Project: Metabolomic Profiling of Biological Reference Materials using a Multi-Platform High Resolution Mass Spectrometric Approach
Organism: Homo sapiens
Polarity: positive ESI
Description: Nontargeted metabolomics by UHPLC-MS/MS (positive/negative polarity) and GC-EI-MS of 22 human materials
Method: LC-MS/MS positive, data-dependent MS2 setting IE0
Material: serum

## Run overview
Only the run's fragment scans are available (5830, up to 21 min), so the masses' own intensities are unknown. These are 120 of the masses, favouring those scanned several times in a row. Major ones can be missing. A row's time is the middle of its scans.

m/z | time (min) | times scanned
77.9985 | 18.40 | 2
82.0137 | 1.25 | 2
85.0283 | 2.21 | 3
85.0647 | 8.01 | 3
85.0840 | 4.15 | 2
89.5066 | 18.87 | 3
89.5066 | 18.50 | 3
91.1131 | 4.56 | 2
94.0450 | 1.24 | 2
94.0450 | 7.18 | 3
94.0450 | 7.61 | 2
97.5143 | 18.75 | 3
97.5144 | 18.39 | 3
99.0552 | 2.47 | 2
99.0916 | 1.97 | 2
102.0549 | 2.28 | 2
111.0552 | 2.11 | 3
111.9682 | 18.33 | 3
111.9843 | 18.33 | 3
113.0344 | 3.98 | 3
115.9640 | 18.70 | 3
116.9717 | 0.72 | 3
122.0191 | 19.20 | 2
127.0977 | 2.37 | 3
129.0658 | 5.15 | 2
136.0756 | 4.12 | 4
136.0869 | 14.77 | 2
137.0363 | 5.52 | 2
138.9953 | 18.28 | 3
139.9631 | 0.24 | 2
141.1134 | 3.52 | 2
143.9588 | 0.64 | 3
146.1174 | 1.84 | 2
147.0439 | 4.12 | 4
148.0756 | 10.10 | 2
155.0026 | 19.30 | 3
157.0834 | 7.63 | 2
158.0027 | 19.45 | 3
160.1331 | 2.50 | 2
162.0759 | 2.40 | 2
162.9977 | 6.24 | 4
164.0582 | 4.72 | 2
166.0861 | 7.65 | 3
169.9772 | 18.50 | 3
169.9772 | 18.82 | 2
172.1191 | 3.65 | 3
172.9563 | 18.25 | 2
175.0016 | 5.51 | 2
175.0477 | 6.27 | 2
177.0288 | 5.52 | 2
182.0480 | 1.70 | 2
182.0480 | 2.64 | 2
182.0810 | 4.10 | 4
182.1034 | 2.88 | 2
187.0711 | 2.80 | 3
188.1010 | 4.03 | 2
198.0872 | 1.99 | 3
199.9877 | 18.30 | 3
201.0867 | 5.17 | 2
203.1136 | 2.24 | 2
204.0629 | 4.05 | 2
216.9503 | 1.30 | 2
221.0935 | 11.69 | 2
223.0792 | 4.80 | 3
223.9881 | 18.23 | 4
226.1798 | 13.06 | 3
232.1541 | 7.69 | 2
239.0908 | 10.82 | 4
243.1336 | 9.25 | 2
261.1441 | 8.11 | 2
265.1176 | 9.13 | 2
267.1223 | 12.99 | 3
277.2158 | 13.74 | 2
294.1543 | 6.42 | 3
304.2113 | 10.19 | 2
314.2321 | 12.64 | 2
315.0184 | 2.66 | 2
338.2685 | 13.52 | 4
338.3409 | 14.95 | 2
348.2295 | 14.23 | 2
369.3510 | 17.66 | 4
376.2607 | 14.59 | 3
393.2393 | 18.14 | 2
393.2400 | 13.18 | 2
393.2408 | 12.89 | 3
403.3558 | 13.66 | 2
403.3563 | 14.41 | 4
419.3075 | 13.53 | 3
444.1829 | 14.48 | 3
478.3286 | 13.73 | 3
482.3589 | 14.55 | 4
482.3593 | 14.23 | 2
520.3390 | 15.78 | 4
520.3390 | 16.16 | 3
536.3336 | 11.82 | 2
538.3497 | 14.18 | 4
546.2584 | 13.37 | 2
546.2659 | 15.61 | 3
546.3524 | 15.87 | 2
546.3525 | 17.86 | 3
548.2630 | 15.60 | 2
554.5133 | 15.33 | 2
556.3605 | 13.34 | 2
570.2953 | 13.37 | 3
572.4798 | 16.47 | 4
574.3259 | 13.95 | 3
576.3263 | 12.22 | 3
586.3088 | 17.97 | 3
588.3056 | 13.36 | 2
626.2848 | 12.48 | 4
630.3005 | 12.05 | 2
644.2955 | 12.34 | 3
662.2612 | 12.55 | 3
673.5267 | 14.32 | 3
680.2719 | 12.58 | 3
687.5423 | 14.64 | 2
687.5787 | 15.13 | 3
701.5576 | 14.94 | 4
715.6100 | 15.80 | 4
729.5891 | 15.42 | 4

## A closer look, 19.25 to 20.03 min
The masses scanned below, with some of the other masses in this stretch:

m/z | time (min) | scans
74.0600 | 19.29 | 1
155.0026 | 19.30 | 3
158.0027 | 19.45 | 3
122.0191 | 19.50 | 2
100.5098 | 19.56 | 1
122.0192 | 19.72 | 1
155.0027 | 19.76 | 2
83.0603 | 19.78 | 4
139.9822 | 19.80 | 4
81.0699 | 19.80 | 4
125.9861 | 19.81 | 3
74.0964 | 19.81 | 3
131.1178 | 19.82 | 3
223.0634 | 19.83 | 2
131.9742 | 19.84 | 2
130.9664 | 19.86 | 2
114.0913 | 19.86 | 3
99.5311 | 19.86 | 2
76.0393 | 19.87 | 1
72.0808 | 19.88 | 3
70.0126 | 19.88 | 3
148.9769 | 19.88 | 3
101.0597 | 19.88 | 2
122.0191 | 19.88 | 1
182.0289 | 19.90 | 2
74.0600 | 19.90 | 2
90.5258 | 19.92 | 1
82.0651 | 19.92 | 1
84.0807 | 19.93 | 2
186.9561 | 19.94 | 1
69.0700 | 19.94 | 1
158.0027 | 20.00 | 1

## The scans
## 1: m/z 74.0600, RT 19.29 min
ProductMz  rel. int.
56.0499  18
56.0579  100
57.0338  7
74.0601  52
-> Ion C3H8NO+, likely [M+H]+ of C3H7NO; structure open.

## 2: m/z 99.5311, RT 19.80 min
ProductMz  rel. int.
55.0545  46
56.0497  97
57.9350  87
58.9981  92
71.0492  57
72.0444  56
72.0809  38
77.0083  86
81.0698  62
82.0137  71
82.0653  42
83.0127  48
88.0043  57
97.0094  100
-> Unassigned.

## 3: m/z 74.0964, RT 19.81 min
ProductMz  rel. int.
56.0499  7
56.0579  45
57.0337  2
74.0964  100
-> Ion formula C4H12N+; adduct and structure open.

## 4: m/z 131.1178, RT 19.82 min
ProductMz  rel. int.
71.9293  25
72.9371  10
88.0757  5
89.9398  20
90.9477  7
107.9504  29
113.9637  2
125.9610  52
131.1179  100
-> Ion formula C6H15N2O+; adduct and structure open. Much of the strong signal is not assigned to this ion.

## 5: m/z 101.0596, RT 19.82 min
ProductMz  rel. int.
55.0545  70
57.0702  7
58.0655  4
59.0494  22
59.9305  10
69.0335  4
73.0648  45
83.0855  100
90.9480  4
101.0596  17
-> Ion C5H9O2+, likely [M+H]+ of C5H8O2; structure open. Confidence 0.99.
Peak formulas, by exact mass: 101.0596 = precursor | 73.0648 = C4H9O+ loss of CO | 69.0335 = C4H5O+ loss of CH4O | 59.0494 = C3H7O+ loss of C2H2O | 57.0702 = C4H9+ loss of CO2 | 55.0545 = C4H7+ loss of CH2O2
Ranked candidates for C5H8O2 [M+H]+: Methyl methacrylate, C=C(C)C(=O)OC, p=0.20 | Tiglic acid, CC=C(C)C(=O)O, p=0.05 | other, p=0.75

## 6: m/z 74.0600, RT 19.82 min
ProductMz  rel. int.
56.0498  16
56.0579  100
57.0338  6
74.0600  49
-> Ion C3H8NO+, likely [M+H]+ of C3H7NO; structure open.

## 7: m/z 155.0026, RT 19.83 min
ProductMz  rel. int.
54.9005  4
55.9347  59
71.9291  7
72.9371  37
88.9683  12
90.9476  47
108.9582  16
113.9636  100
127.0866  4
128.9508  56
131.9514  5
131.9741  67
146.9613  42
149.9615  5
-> Likely inorganic or metal-containing ion. Confidence 0.80.

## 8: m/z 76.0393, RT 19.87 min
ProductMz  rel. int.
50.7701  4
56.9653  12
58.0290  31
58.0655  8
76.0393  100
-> [M+H]+ of C2H5NO2; a weak lead is Glycine, NCC(=O)O or something close to it. Confidence 0.52. Likely class: Carboxylic acids and derivatives.
Peak formulas, by exact mass: 76.0393 = precursor | 58.0290 = C2H4NO+ loss of H2O
Ranked candidates for C2H5NO2 [M+H]+: Glycine, NCC(=O)O, p=0.38 | 2-hydroxyacetamide, NC(=O)CO, p=0.08 | Acetohydroxamic acid, CC(=O)NO, p=0.04 | other, p=0.50

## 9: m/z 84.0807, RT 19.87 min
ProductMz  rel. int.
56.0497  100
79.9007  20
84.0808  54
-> Ion formula C5H10N+; adduct and structure open. This scan alone may not settle the call. Confidence 0.98.
Peak formulas, by exact mass: 84.0808 = precursor | 56.0497 = C3H6N+ loss of C2H4
Ranked candidates for C5H9N [M+H]+: 2-Methylbutyronitrile, CCC(C)C#N, p=0.04 | 1-methyl-1-azaspiro[2.2]pentane, CN1CC12CC2, p=0.04 | N-ethylcyclopropen-1-amine, CCNC1=CC1, p=0.03 | other, p=0.89

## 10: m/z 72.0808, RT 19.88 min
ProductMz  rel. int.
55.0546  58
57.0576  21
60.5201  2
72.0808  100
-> Ion C4H10N+, likely [M+H]+ of C4H9N; structure open. Confidence 0.92.
Peak formulas, by exact mass: 72.0808 = precursor | 55.0546 = C4H7+ loss of NH3
Ranked candidates: Pyrrolidine, C1CCNC1 as [M+H]+, p=0.25 | 1-amino-2-methylpropan-2-ol, CC(C)(O)CN as [M+H-H2O]+, p=0.05 | other, p=0.70

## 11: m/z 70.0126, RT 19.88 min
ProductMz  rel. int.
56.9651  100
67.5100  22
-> Likely inorganic or metal-containing ion. This scan alone may not settle the call. Confidence 0.78.

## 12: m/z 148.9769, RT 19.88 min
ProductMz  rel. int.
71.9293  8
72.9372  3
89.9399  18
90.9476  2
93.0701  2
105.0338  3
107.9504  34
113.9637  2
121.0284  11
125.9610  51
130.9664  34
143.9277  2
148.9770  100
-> Likely inorganic or metal-containing ion. Confidence 0.80.

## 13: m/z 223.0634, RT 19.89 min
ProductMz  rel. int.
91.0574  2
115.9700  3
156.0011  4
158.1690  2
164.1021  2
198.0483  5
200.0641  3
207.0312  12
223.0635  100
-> Likely siloxane background ion. Confidence 0.95.

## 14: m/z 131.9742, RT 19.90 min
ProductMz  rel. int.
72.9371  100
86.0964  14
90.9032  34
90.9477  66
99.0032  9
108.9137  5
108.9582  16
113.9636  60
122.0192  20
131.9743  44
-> Likely inorganic or metal-containing ion. Confidence 0.80.

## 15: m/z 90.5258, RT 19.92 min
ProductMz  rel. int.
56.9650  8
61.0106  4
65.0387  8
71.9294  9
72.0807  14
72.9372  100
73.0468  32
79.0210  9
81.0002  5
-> Unknown.

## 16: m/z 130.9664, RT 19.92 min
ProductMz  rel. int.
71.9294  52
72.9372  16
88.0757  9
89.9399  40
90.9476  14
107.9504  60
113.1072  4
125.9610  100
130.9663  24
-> Likely inorganic or metal-containing ion. Confidence 0.80.

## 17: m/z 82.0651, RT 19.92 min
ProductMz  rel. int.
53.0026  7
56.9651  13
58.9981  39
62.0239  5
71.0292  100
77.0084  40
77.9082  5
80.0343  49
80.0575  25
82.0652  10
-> Ion formula C5H8N+; adduct and structure open. Another ion of the same compound would help confirm this. Much of the strong signal is not assigned to this ion.

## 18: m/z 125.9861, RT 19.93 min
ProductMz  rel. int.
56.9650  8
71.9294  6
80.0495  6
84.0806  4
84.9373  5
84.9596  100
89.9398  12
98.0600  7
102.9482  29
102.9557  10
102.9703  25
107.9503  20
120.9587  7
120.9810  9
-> Likely inorganic or metal-containing ion. Confidence 0.80.

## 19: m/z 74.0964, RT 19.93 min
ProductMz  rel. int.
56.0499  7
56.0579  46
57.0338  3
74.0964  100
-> Ion formula C4H12N+; adduct and structure open.

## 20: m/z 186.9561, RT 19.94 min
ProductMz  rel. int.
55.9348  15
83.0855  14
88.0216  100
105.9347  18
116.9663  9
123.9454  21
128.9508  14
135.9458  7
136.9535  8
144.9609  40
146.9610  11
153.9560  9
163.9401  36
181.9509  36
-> Likely inorganic or metal-containing ion. Confidence 0.80.

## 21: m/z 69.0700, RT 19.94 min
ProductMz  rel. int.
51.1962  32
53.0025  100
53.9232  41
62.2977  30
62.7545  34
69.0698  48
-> Best ion formula, uncertain: C5H9+. This scan alone may not settle the call.

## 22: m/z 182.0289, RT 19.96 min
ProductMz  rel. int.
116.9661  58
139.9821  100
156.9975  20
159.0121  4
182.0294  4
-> Likely inorganic or metal-containing ion. Confidence 0.80.

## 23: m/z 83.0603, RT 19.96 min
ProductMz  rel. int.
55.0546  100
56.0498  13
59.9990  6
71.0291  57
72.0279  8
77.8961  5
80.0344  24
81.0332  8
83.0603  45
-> Ion C4H7N2+, likely [M+H]+ of C4H6N2; structure open.

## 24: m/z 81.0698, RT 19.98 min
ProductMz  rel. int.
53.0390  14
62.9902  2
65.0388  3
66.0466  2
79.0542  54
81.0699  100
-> Ion formula C6H9+; adduct and structure open.

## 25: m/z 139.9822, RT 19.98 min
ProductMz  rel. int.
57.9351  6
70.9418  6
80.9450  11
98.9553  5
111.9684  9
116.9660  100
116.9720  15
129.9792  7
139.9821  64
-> Likely inorganic or metal-containing ion. Confidence 0.80.

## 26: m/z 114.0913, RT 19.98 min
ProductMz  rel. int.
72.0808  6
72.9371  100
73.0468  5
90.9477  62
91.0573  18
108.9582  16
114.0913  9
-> Best ion formula, uncertain: C6H12NO+. Much of the strong signal is not assigned to this ion.

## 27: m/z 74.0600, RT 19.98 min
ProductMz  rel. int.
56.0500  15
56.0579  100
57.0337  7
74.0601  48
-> Ion C3H8NO+, likely [M+H]+ of C3H7NO; structure open.

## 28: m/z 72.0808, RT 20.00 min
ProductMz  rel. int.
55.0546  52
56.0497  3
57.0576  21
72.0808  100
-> Ion C4H10N+, likely [M+H]+ of C4H9N; structure open. Confidence 0.92.
Peak formulas, by exact mass: 72.0808 = precursor | 56.0497 = C3H6N+ loss of CH4 | 55.0546 = C4H7+ loss of NH3
Ranked candidates: Pyrrolidine, C1CCNC1 as [M+H]+, p=0.25 | 1-amino-2-methylpropan-2-ol, CC(C)(O)CN as [M+H-H2O]+, p=0.05 | other, p=0.70

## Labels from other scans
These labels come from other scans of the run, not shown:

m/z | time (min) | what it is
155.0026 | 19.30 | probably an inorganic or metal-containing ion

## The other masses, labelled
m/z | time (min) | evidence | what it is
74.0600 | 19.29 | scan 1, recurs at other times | probably C3H7NO [M+H]+ (perhaps background, or a peak's tail)
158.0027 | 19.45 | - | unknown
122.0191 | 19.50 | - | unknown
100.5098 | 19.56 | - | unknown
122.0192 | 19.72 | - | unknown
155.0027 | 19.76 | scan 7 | probably an inorganic or metal-containing ion
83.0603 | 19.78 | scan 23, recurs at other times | probably C4H6N2 [M+H]+ (perhaps background, or a peak's tail)
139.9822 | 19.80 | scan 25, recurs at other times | probably an inorganic or metal-containing ion (perhaps background, or a peak's tail)
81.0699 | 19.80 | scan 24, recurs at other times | probably C6H9+ (perhaps background, or a peak's tail)
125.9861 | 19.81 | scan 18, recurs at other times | probably an inorganic or metal-containing ion (perhaps background, or a peak's tail)
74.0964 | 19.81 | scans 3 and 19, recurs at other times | probably C4H12N+ (perhaps background, or a peak's tail)
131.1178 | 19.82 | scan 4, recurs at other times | probably C6H15N2O+ (the spectrum may be mixed) (perhaps background, or a peak's tail)
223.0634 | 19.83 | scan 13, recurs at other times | probably a siloxane background ion (perhaps background, or a peak's tail)
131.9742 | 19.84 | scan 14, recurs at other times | probably an inorganic or metal-containing ion (perhaps background, or a peak's tail)
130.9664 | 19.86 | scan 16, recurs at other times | probably an inorganic or metal-containing ion (perhaps background, or a peak's tail)
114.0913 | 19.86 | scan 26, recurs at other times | tentatively C6H12NO+ (the spectrum may be mixed) (perhaps background, or a peak's tail)
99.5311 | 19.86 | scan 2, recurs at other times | unknown (perhaps background, or a peak's tail)
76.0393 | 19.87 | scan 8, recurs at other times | tentatively Glycine or an isomer, C2H5NO2 [M+H]+ (perhaps background, or a peak's tail)
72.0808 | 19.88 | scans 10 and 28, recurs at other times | probably C4H9N [M+H]+ (perhaps background, or a peak's tail)
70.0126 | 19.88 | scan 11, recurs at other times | probably an inorganic or metal-containing ion (perhaps background, or a peak's tail)
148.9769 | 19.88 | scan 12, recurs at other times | probably an inorganic or metal-containing ion (perhaps background, or a peak's tail)
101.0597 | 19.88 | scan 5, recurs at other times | probably C5H8O2 [M+H]+ (perhaps background, or a peak's tail)
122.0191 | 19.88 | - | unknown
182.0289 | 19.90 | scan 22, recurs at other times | probably an inorganic or metal-containing ion (perhaps background, or a peak's tail)
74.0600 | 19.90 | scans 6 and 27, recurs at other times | probably C3H7NO [M+H]+ (perhaps background, or a peak's tail)
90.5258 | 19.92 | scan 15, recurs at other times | unknown (perhaps background, or a peak's tail)
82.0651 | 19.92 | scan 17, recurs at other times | probably C5H8N+ (the spectrum may be mixed) (perhaps background, or a peak's tail)
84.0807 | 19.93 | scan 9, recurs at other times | probably C5H10N+ (perhaps background, or a peak's tail)
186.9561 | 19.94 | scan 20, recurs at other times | probably an inorganic or metal-containing ion (perhaps background, or a peak's tail)
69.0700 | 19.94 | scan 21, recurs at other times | tentatively C5H9+ (perhaps background, or a peak's tail)
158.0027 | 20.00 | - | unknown